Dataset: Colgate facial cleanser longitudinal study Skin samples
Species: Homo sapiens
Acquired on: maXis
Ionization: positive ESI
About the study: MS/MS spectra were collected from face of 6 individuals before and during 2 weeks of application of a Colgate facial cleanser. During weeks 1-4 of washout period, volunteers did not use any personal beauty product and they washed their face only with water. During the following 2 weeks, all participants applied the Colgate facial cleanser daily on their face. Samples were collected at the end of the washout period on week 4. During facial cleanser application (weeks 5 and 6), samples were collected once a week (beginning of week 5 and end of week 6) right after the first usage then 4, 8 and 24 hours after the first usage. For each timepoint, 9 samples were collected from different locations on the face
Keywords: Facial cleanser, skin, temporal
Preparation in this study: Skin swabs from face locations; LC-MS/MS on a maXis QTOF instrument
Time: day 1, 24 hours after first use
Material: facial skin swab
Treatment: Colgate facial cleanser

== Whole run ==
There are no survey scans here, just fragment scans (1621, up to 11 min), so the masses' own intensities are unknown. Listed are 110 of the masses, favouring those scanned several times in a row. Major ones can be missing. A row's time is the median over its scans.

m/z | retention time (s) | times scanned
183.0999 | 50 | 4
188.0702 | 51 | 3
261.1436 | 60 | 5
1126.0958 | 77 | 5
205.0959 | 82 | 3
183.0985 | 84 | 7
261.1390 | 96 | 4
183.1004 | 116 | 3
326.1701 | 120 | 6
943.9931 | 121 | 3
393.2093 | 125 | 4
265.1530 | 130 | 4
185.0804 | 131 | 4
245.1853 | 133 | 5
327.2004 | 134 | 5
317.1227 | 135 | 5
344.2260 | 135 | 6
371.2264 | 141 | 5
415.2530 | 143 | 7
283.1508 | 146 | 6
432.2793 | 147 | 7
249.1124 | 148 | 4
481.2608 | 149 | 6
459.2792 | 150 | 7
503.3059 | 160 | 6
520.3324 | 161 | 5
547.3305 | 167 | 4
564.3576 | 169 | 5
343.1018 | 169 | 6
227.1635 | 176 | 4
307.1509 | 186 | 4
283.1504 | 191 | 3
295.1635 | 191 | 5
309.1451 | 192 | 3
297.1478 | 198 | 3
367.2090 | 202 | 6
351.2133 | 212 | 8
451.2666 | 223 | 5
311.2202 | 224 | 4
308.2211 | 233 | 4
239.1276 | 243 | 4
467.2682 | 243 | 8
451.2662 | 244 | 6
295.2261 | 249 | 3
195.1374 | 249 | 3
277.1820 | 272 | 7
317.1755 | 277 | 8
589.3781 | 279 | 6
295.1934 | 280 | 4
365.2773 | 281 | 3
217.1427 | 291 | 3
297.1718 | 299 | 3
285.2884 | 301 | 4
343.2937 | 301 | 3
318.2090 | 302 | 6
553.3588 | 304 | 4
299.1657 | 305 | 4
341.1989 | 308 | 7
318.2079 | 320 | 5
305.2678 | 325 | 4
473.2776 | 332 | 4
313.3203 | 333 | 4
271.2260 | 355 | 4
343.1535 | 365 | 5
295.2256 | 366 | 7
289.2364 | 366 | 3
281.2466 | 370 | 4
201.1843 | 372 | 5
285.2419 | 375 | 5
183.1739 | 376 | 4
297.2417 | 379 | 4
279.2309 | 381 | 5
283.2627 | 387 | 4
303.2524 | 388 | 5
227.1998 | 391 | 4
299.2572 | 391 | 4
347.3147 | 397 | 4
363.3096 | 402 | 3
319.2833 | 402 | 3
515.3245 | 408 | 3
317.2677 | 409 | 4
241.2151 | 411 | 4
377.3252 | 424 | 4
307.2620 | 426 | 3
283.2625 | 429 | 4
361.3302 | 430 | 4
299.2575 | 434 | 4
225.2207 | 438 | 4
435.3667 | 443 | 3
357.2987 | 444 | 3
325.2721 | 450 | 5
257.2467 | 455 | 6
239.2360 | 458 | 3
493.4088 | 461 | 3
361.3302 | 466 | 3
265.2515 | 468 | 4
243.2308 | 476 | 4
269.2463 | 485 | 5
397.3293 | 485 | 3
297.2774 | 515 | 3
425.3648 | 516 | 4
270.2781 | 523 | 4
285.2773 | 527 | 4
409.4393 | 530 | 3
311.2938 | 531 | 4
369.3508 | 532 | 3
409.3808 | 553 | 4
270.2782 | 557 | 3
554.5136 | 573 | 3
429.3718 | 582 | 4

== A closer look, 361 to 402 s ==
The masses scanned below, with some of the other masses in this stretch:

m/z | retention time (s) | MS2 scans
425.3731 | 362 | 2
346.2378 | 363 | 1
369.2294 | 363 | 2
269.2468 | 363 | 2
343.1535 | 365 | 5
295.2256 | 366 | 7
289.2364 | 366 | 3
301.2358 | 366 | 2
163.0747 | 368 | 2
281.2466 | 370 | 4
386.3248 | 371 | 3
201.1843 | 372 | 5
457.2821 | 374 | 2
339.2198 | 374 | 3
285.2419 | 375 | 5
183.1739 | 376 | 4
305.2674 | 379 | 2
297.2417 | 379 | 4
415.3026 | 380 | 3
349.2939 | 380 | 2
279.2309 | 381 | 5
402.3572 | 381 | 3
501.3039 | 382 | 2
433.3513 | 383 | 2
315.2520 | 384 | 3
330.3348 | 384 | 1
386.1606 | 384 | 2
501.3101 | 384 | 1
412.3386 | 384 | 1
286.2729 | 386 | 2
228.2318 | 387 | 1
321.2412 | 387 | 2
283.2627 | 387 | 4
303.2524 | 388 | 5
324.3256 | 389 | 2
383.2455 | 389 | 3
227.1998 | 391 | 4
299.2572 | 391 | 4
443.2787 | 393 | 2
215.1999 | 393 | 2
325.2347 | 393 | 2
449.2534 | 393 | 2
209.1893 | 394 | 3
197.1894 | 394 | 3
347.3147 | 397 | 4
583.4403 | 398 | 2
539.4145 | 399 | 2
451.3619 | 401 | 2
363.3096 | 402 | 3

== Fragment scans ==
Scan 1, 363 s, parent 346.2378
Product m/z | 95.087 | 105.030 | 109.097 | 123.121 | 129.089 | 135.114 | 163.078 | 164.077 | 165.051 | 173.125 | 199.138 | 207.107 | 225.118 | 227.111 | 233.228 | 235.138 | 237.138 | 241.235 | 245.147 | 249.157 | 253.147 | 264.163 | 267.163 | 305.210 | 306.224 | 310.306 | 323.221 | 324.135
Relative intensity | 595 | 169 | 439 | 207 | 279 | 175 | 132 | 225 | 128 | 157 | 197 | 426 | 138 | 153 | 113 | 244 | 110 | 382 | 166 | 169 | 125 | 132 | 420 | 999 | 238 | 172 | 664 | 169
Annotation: Tentative composition C21H32NO3+. Some main peaks are unassigned, so the spectrum may be mixed.

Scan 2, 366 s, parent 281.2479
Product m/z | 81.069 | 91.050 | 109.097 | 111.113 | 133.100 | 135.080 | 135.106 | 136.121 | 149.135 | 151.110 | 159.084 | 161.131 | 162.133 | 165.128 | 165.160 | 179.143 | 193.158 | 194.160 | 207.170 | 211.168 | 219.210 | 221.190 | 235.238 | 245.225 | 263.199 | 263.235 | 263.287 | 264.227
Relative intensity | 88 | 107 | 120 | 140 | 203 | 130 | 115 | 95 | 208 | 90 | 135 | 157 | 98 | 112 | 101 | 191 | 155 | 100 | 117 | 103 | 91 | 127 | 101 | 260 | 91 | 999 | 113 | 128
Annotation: Composition C18H33O2+; not identified further. (p = 0.97).
Peak assignments:
  81.069 C6H9+
  133.100 C10H13+
  135.080 C9H11O+
  151.110 C10H15O+
  165.128 C11H17O+
  179.143 C12H19O+
  193.158 C13H21O+
  211.168 C13H23O2+
  219.210 C16H27+
  221.190 C15H25O+
  245.225 C18H29+
  263.235 C18H31O+

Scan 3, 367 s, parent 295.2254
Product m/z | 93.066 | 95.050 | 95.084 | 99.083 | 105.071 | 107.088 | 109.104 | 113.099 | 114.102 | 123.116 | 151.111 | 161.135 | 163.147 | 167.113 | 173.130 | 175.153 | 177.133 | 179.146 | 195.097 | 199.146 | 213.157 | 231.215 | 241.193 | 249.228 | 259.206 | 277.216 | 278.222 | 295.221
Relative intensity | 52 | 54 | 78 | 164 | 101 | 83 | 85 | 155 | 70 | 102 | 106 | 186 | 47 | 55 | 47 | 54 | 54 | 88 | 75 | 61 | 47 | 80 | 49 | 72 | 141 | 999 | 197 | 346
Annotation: Composition C18H31O3+; not identified further. (p = 1.00). Class: Fatty Acyls.
Peak assignments:
  95.050 C6H7O+
  95.084 C7H11+
  105.071 C8H9+
  123.116 C9H15+
  151.111 C10H15O+
  163.147 C12H19+
  199.146 C15H19+
  241.193 C18H25+
  259.206 C18H27O+
  277.216 C18H29O2+

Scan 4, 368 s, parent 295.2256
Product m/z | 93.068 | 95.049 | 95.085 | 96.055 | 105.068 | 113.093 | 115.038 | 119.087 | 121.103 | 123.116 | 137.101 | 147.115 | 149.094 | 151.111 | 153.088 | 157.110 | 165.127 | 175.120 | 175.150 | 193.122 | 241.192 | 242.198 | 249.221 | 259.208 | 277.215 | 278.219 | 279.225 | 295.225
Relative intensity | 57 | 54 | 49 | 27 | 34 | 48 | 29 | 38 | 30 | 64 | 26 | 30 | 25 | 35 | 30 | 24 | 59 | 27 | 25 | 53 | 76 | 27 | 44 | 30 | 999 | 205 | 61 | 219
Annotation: Composition C18H31O3+; not identified further. (p = 0.99).
Peak assignments:
  95.049 C6H7O+
  95.085 C7H11+
  123.116 C9H15+
  165.127 C11H17O+
  193.122 C12H17O2+
  249.221 C17H29O+
  277.215 C18H29O2+
  295.225 C18H31O3+ (precursor)

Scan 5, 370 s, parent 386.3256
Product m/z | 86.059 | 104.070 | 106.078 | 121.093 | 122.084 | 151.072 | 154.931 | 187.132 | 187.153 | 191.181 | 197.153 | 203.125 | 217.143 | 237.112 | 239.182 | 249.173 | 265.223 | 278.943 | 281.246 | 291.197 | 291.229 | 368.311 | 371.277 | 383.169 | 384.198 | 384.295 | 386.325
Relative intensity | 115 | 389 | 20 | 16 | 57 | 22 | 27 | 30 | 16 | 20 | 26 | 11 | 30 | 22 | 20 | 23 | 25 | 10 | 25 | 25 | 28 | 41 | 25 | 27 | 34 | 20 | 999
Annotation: Composition C22H44NO4+; not identified further. (p = 0.99).
Peak assignments:
  86.059 C4H8NO+
  104.070 C4H10NO2+
  187.132 C10H19O3+
  197.153 C12H21O2+
  217.143 C11H21O4+
  281.246 C18H33O2+
  291.229 C19H31O2+
  386.325 C22H44NO4+ (precursor)

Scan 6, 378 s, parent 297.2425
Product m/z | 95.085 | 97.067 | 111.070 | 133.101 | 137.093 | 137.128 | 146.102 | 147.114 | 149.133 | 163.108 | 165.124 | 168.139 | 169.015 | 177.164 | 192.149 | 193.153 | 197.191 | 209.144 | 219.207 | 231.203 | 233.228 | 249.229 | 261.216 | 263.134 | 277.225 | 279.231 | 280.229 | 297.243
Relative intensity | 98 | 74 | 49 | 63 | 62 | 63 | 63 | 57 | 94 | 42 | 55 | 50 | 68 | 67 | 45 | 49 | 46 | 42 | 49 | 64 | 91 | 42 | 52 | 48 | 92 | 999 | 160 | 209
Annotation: Composition C18H33O3+; not identified further. (p = 1.00).
Peak assignments:
  95.085 C7H11+
  133.101 C10H13+
  149.133 C11H17+
  177.164 C13H21+
  279.231 C18H31O2+
  297.243 C18H33O3+ (precursor)

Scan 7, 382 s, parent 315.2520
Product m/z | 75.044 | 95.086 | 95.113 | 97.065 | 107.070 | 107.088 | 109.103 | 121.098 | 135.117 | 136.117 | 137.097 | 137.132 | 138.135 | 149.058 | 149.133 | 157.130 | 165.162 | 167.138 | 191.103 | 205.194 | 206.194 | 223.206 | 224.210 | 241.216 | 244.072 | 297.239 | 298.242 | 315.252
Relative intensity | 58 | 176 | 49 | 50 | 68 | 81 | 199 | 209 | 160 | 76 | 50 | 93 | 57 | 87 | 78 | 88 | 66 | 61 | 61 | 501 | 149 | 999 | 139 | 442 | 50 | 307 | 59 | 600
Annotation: C18H35O4+; most likely C18H34O4 as [M+H]+. No structure assigned. (p = 0.92).
Peak assignments:
  75.044 C3H7O2+
  95.086 C7H11+
  97.065 C6H9O+
  107.070 C4H11O3+
  135.117 C10H15+
  137.097 C9H13O+
  137.132 C10H17+
  149.133 C11H17+
  165.162 C12H21+
  205.194 C15H25+
  223.206 C15H27O+
  241.216 C15H29O2+
  315.252 C18H35O4+ (precursor)

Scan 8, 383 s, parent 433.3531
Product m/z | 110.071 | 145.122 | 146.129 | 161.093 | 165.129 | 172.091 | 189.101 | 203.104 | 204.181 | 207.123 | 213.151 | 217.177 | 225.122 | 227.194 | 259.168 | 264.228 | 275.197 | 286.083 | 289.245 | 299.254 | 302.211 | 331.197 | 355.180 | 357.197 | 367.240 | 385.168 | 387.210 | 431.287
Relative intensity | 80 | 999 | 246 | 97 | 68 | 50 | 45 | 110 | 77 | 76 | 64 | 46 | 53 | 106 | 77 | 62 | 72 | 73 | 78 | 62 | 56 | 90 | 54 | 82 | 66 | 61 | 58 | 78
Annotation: Tentative composition C24H49O6+. This scan alone may not settle the call. (p = 0.80).
Peak assignments:
  145.122 C8H17O2+
  207.123 C9H19O5+

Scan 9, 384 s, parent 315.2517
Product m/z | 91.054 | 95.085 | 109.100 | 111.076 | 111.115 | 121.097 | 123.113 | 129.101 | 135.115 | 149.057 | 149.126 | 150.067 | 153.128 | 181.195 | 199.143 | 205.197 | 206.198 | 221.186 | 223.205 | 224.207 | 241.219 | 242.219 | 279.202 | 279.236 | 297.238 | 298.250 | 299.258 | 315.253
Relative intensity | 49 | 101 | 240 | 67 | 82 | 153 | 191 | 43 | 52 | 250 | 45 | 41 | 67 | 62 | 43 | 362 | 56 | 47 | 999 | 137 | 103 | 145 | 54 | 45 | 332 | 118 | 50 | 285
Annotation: Composition C18H35O4+; not identified further. This scan alone may not settle the call.

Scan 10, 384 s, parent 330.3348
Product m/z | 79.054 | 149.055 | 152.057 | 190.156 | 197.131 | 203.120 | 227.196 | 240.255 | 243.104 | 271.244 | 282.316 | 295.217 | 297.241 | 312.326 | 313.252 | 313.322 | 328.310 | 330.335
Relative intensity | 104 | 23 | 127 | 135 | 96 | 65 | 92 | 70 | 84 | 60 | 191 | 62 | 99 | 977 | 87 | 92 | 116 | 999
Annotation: Tentative composition C20H44NO2+. (p = 0.65).
Peak assignments:
  79.054 C6H7+
  282.316 C19H40N+
  312.326 C20H42NO+
  330.335 C20H44NO2+ (precursor)

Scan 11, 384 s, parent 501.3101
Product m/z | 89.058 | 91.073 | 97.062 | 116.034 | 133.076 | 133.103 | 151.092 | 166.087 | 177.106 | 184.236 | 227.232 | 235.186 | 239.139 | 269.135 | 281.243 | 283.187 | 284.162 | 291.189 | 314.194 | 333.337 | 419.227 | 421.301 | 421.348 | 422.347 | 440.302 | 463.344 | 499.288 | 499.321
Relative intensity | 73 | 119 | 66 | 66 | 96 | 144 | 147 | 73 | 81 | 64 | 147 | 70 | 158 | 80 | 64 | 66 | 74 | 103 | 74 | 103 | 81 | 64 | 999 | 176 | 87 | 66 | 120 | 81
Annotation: Composition C23H49O9S+; not identified further. This scan alone may not settle the call.

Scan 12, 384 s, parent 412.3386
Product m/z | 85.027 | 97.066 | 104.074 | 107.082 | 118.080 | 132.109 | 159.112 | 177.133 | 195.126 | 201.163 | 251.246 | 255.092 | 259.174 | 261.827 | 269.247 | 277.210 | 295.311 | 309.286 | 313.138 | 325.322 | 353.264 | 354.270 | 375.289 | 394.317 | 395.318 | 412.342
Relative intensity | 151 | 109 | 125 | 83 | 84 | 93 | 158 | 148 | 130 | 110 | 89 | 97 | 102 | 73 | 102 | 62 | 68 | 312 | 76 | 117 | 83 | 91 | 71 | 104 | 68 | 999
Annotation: Tentative composition C24H46NO4+. This scan alone may not settle the call.

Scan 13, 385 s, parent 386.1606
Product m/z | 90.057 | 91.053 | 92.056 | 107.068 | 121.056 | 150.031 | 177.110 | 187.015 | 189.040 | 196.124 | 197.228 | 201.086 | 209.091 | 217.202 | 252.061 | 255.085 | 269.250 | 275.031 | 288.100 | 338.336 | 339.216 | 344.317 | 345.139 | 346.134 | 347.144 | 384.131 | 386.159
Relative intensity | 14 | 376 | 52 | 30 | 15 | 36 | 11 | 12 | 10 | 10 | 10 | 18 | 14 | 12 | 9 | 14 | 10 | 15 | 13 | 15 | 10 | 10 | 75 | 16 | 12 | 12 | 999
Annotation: C22H20N5O2+; most likely C22H19N5O2 as [M+H]+. No structure assigned. This scan alone may not settle the call. (p = 0.73).
Structure candidates for C22H19N5O2 [M+H]+, most likely first:
  N#CCCN(Cc1ccccc1)c1ccc(N=Nc2ccc([N+](=O)[O-])cc2)cc1, p=33%
  N#CCCN(Cc1ccccc1)c1cccc(N=Nc2ccc([N+](=O)[O-])cc2)c1, p=4%
  Cc1c(C=NNc2ccc([N+](=O)[O-])cn2)c2ccccc2n1Cc1ccccc1, p=3%
  not listed, p=60%
Peak assignments:
  91.053 C7H7+
  150.031 C6H4N3O2+
  386.159 C22H20N5O2+ (precursor)

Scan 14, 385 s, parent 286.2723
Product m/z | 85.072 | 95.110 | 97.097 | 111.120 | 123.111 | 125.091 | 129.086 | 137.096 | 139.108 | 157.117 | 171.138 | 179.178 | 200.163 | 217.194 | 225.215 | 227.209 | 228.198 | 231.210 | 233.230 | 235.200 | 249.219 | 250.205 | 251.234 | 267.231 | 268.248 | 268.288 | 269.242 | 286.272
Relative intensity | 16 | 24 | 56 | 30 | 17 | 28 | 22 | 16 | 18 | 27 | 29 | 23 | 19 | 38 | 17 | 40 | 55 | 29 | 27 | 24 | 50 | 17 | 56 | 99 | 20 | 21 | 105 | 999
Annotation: Tentative composition C17H36NO2+.

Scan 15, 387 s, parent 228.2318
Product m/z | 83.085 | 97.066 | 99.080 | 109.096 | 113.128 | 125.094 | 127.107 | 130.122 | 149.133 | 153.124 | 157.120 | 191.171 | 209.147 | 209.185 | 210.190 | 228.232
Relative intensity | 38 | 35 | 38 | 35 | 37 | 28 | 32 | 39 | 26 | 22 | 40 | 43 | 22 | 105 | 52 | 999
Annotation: Tentative composition C14H30NO+.

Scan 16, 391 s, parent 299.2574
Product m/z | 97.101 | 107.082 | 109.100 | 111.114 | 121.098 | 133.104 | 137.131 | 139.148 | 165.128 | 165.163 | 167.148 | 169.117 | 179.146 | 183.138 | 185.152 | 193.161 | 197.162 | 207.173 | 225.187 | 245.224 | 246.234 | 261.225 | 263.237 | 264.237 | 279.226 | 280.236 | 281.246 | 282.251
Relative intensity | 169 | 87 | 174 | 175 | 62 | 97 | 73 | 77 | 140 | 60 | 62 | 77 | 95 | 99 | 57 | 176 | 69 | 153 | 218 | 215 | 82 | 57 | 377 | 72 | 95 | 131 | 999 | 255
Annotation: Composition C18H35O3+; not identified further. (p = 0.99).
Structure candidates for C18H34O3 [M+H]+, most likely first:
  FA 18:1+1O, CCCCCCCCC1OC1CCCCCCCC(=O)O, p=25%
  10-Oxooctadecanoic acid, CCCCCCCCC(=O)CCCCCCCCC(=O)O, p=3%
  not listed, p=72%
Peak assignments:
  97.101 C7H13+
  109.100 C8H13+
  137.131 C10H17+
  139.148 C10H19+
  165.163 C12H21+
  183.138 C11H19O2+
  263.237 C18H31O+
  281.246 C18H33O2+

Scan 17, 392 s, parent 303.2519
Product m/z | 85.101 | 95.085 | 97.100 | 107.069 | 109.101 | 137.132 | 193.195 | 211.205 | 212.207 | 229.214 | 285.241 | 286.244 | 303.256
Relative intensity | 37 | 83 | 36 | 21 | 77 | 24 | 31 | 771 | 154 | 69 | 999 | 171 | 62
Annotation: Lipid MG 14:0 (C17H34O4, [M+H]+), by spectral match.
Peak assignments:
  85.101 C6H13+
  95.085 C7H11+
  97.100 C7H13+
  109.101 C8H13+
  137.132 C10H17+
  193.195 C14H25+
  211.205 C14H27O+
  285.241 C17H33O3+

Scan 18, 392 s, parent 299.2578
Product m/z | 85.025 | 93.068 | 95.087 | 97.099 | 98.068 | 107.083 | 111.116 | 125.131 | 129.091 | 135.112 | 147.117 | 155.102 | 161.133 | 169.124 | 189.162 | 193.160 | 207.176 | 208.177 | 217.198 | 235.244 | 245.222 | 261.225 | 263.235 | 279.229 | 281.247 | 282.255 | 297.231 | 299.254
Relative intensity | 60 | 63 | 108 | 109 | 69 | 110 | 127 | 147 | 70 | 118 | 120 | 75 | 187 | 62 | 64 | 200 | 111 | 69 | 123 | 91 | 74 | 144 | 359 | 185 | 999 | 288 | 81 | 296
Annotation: Composition C18H35O3+; not identified further. (p = 0.98).
Peak assignments:
  111.116 C8H15+
  125.131 C9H17+
  129.091 C7H13O2+
  147.117 C11H15+
  161.133 C12H17+
  263.235 C18H31O+
  281.247 C18H33O2+
  299.254 C18H35O3+ (precursor)

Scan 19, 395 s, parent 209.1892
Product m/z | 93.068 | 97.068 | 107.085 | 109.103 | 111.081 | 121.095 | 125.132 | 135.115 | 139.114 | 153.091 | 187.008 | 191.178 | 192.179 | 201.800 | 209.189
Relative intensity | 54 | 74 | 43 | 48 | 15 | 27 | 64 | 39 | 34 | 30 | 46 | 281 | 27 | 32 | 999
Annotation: C14H25O+; most likely C14H24O as [M+H]+. No structure assigned. (p = 0.90).
Peak assignments:
  107.085 C8H11+
  111.081 C7H11O+
  125.132 C9H17+
  135.115 C10H15+
  191.178 C14H23+
  209.189 C14H25O+ (precursor)

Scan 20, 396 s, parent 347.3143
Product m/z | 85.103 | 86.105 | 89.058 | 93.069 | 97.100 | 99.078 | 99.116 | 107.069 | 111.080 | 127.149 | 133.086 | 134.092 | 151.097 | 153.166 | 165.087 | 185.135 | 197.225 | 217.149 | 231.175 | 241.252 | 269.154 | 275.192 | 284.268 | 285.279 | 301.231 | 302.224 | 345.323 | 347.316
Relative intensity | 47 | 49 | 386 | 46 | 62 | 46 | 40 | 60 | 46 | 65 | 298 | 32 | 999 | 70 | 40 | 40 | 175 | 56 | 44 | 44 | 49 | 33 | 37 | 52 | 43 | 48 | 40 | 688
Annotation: Composition C20H43O4+; not identified further. (p = 1.00). Class: Organooxygen compounds.
Peak assignments:
  93.069 C7H9+
  97.100 C7H13+
  99.116 C7H15+
  107.069 C4H11O3+
  111.080 C7H11O+
  127.149 C9H19+
  151.097 C6H15O4+
  197.225 C14H29+
  241.252 C16H33O+
  285.279 C18H37O2+
  347.316 C20H43O4+ (precursor)

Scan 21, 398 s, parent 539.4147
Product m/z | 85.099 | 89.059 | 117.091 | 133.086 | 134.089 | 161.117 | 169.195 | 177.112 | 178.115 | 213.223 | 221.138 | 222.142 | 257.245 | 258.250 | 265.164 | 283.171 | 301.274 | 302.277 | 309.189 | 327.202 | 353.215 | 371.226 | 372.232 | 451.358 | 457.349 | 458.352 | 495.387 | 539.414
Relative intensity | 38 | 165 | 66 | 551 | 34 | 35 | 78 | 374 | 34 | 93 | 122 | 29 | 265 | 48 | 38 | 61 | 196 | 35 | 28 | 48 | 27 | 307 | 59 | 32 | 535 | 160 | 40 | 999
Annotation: C28H59O9+; most likely C28H58O9 as [M+H]+. No structure assigned. (p = 0.99). Class: Organooxygen compounds.
Structure candidates for C28H58O9 [M+H]+, most likely first:
  Octaethylene glycol monododecyl ether, CCCCCCCCCCCCOCCOCCOCCOCCOCCOCCOCCOCCO, p=34%
  not listed, p=66%
Peak assignments:
  89.059 C4H9O2+
  117.091 C6H13O2+
  133.086 C6H13O3+
  161.117 C8H17O3+
  169.195 C12H25+
  177.112 C8H17O4+
  221.138 C10H21O5+
  257.245 C16H33O2+
  265.164 C12H25O6+
  301.274 C18H37O3+
  309.189 C14H29O7+
  327.202 C14H31O8+
  353.215 C16H33O8+
  371.226 C16H35O9+
  457.349 C26H49O6+
  495.387 C26H55O8+
  539.414 C28H59O9+ (precursor)

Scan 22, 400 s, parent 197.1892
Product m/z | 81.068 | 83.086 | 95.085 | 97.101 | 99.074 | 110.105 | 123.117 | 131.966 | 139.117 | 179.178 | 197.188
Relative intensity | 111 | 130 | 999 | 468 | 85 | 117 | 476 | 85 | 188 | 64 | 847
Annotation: Composition C13H25O+; not identified further. (p = 1.00).
Peak assignments:
  83.086 C6H11+
  95.085 C7H11+
  97.101 C7H13+
  123.117 C9H15+
  179.178 C13H23+
  197.188 C13H25O+ (precursor)

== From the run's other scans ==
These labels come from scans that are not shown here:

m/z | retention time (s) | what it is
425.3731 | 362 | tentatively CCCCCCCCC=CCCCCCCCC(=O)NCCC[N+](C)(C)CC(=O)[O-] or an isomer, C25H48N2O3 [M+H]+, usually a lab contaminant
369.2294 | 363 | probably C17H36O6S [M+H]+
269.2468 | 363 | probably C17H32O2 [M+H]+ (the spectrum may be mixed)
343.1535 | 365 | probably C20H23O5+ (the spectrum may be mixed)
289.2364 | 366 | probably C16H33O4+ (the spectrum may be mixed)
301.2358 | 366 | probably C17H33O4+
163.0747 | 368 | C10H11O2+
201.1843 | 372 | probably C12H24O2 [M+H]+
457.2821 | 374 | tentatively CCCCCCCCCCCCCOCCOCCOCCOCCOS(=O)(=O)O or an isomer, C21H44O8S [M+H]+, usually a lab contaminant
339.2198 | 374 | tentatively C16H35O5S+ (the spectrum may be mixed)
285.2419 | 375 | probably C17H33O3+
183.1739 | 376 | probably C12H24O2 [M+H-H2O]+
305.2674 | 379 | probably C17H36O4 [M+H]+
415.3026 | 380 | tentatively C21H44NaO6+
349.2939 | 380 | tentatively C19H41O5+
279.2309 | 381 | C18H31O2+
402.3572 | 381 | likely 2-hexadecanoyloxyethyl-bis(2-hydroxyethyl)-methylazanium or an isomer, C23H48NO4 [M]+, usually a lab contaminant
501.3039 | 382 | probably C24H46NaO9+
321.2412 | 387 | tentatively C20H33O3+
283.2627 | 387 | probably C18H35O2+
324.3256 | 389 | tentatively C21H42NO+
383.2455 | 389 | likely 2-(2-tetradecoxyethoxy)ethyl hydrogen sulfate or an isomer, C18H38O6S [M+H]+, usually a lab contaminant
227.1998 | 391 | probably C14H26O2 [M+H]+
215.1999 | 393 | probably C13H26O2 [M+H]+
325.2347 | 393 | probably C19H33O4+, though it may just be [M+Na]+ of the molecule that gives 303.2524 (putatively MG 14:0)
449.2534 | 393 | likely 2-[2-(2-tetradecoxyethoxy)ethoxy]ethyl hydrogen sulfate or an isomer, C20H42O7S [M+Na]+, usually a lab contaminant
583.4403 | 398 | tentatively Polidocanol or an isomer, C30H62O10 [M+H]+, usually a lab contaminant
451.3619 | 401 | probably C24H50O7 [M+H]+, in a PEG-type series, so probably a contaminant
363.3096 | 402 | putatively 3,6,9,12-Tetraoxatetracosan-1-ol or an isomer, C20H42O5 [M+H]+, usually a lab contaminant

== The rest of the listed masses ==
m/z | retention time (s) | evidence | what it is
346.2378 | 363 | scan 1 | tentatively C21H32NO3+ (the spectrum may be mixed)
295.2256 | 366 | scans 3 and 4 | C18H31O3+
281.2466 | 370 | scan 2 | C18H33O2+
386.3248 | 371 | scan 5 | C22H44NO4+
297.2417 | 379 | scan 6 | C18H33O3+
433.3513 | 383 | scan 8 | tentatively C24H49O6+
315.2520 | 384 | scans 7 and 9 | probably C18H34O4 [M+H]+
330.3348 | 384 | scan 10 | tentatively C20H44NO2+
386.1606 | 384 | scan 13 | probably C22H19N5O2 [M+H]+
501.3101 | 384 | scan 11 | probably C23H49O9S+
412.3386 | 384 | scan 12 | tentatively C24H46NO4+
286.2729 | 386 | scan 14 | tentatively C17H36NO2+
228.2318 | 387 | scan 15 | tentatively C14H30NO+
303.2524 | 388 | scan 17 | putatively MG 14:0, C17H34O4 [M+H]+
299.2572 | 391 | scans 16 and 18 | C18H35O3+
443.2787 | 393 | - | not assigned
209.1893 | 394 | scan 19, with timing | probably [M+H-H2O]+ of the molecule that gives 227.1998 (C14H26O2)
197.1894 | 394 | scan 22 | C13H25O+
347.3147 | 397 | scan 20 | C20H43O4+
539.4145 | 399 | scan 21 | probably C28H58O9 [M+H]+, in a PEG-type series, so probably a contaminant

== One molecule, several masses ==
- At 391 s, 2 masses probably come from one molecule, C14H26O2: 227.1998 [M+H]+ and 209.1893 [M+H-H2O]+.